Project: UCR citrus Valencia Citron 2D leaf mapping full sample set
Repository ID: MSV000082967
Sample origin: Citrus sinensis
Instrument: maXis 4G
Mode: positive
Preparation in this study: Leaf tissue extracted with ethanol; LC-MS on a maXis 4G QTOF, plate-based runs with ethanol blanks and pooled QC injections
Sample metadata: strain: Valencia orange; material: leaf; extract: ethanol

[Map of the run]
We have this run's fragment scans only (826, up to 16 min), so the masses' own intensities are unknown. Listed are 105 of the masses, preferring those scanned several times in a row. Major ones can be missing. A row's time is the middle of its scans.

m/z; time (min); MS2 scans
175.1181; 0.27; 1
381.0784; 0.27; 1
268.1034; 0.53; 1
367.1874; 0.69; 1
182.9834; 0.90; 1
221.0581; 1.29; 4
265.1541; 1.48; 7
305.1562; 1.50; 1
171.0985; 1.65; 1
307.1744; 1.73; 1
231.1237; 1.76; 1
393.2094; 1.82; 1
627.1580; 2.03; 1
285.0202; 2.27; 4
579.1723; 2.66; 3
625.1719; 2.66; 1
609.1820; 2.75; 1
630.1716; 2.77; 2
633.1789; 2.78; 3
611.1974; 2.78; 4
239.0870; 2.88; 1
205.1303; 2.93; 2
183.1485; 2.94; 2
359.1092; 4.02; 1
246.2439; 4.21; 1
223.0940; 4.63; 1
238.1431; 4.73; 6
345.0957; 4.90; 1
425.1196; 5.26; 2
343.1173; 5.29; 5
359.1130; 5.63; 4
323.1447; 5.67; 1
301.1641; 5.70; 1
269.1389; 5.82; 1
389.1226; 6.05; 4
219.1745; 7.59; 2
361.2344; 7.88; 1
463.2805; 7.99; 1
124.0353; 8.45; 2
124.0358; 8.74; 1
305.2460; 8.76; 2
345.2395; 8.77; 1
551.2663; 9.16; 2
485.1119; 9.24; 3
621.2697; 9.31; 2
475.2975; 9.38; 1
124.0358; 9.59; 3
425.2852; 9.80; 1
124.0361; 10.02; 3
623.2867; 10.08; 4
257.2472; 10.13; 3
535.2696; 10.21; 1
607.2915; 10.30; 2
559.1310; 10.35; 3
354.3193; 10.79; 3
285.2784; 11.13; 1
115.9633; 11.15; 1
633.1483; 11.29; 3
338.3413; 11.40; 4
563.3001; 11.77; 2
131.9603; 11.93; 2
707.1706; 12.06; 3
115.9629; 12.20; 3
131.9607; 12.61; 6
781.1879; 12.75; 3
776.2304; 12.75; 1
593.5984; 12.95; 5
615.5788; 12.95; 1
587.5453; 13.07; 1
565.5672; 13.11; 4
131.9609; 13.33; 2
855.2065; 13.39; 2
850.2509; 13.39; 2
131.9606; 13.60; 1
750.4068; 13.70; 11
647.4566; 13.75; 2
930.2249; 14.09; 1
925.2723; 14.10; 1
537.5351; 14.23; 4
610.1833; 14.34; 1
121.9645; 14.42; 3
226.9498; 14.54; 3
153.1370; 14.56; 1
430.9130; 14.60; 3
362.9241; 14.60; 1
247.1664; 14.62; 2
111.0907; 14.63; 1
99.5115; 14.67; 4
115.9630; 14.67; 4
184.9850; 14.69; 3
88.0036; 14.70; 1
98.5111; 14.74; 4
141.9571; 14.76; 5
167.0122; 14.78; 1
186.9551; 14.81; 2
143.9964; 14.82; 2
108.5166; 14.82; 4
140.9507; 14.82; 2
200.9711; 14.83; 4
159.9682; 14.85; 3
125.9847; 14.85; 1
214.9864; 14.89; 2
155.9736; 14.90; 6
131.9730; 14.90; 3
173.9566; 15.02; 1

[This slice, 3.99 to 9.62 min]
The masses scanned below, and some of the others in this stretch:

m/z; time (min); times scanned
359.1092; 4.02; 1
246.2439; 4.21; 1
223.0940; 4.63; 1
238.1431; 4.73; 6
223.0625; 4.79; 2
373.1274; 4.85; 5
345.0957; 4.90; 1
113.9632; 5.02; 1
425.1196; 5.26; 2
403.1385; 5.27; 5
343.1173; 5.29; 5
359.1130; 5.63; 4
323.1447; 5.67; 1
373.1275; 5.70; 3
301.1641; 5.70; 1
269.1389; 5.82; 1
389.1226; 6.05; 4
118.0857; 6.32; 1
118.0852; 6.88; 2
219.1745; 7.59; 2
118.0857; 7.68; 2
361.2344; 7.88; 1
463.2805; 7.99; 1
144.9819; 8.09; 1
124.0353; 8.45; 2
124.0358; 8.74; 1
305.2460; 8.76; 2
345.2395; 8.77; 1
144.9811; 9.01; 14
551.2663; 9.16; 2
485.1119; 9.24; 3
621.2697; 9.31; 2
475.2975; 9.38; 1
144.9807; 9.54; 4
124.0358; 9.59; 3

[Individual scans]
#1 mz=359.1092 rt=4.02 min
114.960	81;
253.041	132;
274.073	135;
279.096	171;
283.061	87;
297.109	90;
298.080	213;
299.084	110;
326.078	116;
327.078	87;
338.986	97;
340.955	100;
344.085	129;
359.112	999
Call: Ion formula probably C17H20NaO7+.

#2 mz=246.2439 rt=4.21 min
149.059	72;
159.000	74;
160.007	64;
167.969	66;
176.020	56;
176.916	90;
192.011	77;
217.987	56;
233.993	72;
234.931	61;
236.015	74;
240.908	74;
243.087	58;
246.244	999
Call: Ion formula probably C14H32NO2+. A better scan would help confirm this.

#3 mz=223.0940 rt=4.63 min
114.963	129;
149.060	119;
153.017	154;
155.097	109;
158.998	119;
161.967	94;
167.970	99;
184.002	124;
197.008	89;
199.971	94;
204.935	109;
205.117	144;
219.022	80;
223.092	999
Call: Ion formula C10H16NaO4+; adduct and structure open. Another ion of the same compound would help confirm this.

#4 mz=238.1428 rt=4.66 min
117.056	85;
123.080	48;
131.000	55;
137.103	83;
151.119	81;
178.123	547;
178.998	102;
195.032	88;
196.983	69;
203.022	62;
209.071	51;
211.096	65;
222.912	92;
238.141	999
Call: Ion formula C13H20NO3+; adduct and structure open. A better scan would help confirm this.

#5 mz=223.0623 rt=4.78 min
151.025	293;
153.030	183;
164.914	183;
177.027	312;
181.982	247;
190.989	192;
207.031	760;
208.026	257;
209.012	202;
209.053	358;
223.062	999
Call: Likely siloxane background ion. A better scan would help confirm this. (p = 0.93)

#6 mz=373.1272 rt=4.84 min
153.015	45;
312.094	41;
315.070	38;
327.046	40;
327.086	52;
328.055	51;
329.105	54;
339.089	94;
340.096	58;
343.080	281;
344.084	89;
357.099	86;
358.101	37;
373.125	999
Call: C20H21O7+; most likely C20H20O7 as [M+H]+. No structure assigned.

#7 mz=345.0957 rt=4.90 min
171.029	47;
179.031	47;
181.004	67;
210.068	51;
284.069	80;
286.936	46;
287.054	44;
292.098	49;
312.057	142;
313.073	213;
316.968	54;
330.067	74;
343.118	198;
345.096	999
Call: Ion formula C18H17O7+; adduct and structure open.

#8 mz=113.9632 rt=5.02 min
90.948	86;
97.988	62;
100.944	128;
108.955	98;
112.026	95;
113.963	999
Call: Likely inorganic or metal-containing ion. A better scan would help confirm this. (p = 0.75)

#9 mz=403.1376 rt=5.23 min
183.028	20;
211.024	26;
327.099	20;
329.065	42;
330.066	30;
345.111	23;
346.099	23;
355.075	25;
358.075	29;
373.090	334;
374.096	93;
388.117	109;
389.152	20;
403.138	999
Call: C21H23O8+; most likely C21H22O8 as [M+H]+. No structure assigned. (p = 0.90). Class: Flavonoids.
Candidates for C21H22O8 [M+H]+, with the chance of each: Hexamethylquercetagetin, COc1ccc(-c2oc3cc(OC)c(OC)c(OC)c3c(=O)c2OC)cc1OC 20%; Nobiletin, COc1ccc(-c2cc(=O)c3c(OC)c(OC)c(OC)c(OC)c3o2)cc1OC 11%; COc1ccc(OC)c(-c2cc(=O)c3c(OC)c(OC)c(OC)c(OC)c3o2)c1 4%; something else 65%
Assigned peaks: 403.138 = precursor; 373.090 = C19H17O8+ loss of C2H6; 329.065 = C17H13O7+ loss of C4H10O; 211.024 = C9H7O6+ loss of C12H16O2; 183.028 = C8H7O5+

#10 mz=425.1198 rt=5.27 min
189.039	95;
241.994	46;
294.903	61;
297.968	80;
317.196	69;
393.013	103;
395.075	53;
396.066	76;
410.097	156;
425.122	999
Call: Elutes with scan 9, and the two masses fit one molecule, C21H22O8, as [M+H]+ there and [M+Na]+ here. So this ion is probably C21H22NaO8+.

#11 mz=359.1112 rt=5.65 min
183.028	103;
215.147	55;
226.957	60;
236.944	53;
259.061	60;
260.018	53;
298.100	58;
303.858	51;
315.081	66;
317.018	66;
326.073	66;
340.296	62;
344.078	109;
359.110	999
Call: Ion formula C19H19O7+; adduct and structure open. A better scan would help confirm this.

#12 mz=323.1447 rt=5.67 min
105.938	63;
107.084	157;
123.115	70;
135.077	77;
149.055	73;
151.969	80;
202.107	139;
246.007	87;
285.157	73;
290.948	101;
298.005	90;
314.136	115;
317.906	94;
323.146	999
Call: Ion formula C15H24NaO6+; adduct and structure open. Another ion of the same compound would help confirm this.

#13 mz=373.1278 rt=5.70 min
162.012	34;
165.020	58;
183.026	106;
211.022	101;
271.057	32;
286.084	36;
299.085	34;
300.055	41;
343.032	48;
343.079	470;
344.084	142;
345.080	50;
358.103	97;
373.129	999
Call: Tentatively Tangeritin, COc1ccc(-c2cc(=O)c3c(OC)c(OC)c(OC)c(OC)c3o2)cc1 (C20H20O7, [M+H]+). (p = 0.56). Class: Flavonoids.
Candidates for C20H20O7 [M+H]+, with the chance of each: Tangeritin, COc1ccc(-c2cc(=O)c3c(OC)c(OC)c(OC)c(OC)c3o2)cc1 56%; something else 44%
Assigned peaks: 373.129 = precursor; 343.079 = C18H15O7+ loss of C2H6; 271.057 = C15H11O5+ loss of C5H10O2; 211.022 = C9H7O6+ loss of C11H14O

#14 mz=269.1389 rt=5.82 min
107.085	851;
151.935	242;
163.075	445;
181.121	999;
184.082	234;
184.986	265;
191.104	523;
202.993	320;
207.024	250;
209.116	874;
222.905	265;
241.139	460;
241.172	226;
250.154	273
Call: Ion formula probably C14H21O5+. Some main peaks are unassigned, so the spectrum may be mixed.

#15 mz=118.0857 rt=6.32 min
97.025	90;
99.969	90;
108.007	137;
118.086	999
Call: Ion formula probably C5H12NO2+.

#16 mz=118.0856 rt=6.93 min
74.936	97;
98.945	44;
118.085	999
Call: Ion formula C5H12NO2+; adduct and structure open. A better scan would help confirm this.

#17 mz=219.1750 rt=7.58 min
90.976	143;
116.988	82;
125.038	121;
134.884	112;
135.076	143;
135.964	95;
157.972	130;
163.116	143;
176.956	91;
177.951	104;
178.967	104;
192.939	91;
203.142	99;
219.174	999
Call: Ion formula probably C15H23O+. A better scan would help confirm this.

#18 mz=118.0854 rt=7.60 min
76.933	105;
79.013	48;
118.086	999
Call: Ion formula C5H12NO2+; adduct and structure open. A better scan would help confirm this.

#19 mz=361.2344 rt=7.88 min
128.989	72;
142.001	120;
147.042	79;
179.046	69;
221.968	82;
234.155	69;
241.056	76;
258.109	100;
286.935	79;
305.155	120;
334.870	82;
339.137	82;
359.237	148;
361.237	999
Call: Ion formula probably C20H34NaO4+. A better scan would help confirm this.

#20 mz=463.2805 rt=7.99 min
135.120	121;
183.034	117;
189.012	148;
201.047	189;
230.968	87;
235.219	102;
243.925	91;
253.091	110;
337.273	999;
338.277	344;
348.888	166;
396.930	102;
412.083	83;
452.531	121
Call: [M+H]+ of C23H43O7P; probably CCCCCC=CCC=CCCCCCCCC(=O)OCC(O)COP(=O)(O)OCC or a near isomer. (p = 0.71).
Assigned peaks: 337.273 = C21H37O3+ loss of C2H7O4P

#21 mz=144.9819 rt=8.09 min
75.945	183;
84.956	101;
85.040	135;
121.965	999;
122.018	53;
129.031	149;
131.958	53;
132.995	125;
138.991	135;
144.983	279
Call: Ion formula probably C5H2N2NaS+. A better scan would help confirm this. Some main peaks are unassigned, so the spectrum may be mixed.

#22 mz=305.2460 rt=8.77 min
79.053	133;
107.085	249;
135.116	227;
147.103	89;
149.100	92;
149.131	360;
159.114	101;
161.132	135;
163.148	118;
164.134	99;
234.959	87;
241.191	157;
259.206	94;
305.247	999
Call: Ion formula C20H33O2+; adduct and structure open.

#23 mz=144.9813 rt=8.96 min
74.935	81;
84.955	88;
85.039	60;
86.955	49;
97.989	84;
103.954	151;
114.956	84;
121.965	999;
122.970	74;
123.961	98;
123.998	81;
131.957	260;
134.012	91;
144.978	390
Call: Likely inorganic or metal-containing ion. (p = 0.80)

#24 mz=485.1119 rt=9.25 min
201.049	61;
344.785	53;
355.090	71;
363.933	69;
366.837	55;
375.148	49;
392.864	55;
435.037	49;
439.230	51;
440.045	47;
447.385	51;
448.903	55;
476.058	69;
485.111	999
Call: Ion formula probably C23H21F3N2NaO3S+. Another ion of the same compound would help confirm this.

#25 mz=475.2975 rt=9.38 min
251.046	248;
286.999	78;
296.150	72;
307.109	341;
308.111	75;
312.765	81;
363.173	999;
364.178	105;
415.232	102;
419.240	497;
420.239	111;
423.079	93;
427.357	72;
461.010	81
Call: Tentatively bis(2,4-ditert-butylphenyl) hydrogen phosphate, CC(C)(C)c1ccc(OP(=O)(O)Oc2ccc(C(C)(C)C)cc2C(C)(C)C)c(C(C)(C)C)c1 (C28H43O4P, [M+H]+). A better scan would help confirm this. (p = 0.53).
Candidates for C28H43O4P [M+H]+, with the chance of each: bis(2,4-ditert-butylphenyl) hydrogen phosphate, CC(C)(C)c1ccc(OP(=O)(O)Oc2ccc(C(C)(C)C)cc2C(C)(C)C)c(C(C)(C)C)c1 53%; bis(3,5-ditert-butylphenyl) hydrogen phosphate, CC(C)(C)c1cc(OP(=O)(O)Oc2cc(C(C)(C)C)cc(C(C)(C)C)c2)cc(C(C)(C)C)c1 3%; something else 44%
Assigned peaks: 363.173 = C20H28O4P+ loss of C8H16; 307.109 = C16H20O4P+ loss of C12H24

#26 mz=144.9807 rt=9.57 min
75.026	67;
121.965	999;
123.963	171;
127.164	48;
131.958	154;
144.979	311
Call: Ion formula probably C2H7ClO3P+. A better scan would help confirm this. Some main peaks are unassigned, so the spectrum may be mixed.

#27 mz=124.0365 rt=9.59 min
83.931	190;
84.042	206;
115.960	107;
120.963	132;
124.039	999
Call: Ion formula probably C4H7NNaO2+.

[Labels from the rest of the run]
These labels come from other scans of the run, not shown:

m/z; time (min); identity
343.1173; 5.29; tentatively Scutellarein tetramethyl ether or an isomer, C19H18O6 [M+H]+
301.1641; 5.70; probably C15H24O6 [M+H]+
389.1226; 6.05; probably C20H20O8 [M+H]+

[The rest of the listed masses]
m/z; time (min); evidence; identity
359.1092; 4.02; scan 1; tentatively C17H20NaO7+
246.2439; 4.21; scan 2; tentatively C14H32NO2+
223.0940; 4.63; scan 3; probably C10H16NaO4+
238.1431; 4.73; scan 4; probably C13H20NO3+
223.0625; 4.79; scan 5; probably a siloxane background ion
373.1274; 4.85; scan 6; probably C20H20O7 [M+H]+
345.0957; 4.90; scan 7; probably C18H17O7+
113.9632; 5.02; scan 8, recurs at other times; probably an inorganic or metal-containing ion (perhaps background, or a peak's tail)
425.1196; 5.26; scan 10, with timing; probably [M+Na]+ of the molecule that gives 403.1385 (C21H22O8)
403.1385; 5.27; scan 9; probably C21H22O8 [M+H]+
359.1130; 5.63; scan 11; probably C19H19O7+
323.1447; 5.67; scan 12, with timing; probably [M+Na]+ of the molecule that gives 301.1641 (C15H24O6)
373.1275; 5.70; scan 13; tentatively Tangeritin, C20H20O7 [M+H]+
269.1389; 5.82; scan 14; tentatively C14H21O5+ (the spectrum may be mixed)
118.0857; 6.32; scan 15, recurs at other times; tentatively C5H12NO2+ (perhaps background, or a peak's tail)
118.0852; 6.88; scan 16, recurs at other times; probably C5H12NO2+ (perhaps background, or a peak's tail)
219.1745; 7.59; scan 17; tentatively C15H23O+
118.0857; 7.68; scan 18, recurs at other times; probably C5H12NO2+ (perhaps background, or a peak's tail)
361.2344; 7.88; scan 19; tentatively C20H34NaO4+
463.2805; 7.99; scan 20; likely CCCCCC=CCC=CCCCCCCCC(=O)OCC(O)COP(=O)(O)OCC or an isomer, C23H43O7P [M+H]+
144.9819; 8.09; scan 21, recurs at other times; tentatively C5H2N2NaS+ (the spectrum may be mixed) (perhaps background, or a peak's tail)
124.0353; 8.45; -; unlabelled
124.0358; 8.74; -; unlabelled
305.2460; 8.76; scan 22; probably C20H33O2+
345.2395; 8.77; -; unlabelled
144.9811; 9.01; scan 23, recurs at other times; probably an inorganic or metal-containing ion (perhaps background, or a peak's tail)
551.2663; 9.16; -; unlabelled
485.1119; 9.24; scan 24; tentatively C23H21F3N2NaO3S+
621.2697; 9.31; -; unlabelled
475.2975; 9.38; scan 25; tentatively bis(2,4-ditert-butylphenyl) hydrogen phosphate, C28H43O4P [M+H]+, usually a lab contaminant
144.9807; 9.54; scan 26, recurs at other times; tentatively C2H7ClO3P+ (the spectrum may be mixed) (perhaps background, or a peak's tail)
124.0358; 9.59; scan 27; tentatively C4H7NNaO2+

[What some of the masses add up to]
- At 5.27 min, 2 masses probably come from one molecule, C21H22O8: 403.1385 [M+H]+ and 425.1196 [M+Na]+.
- At 5.70 min, 2 masses probably come from one molecule, C15H24O6: 301.1641 [M+H]+ and 323.1447 [M+Na]+.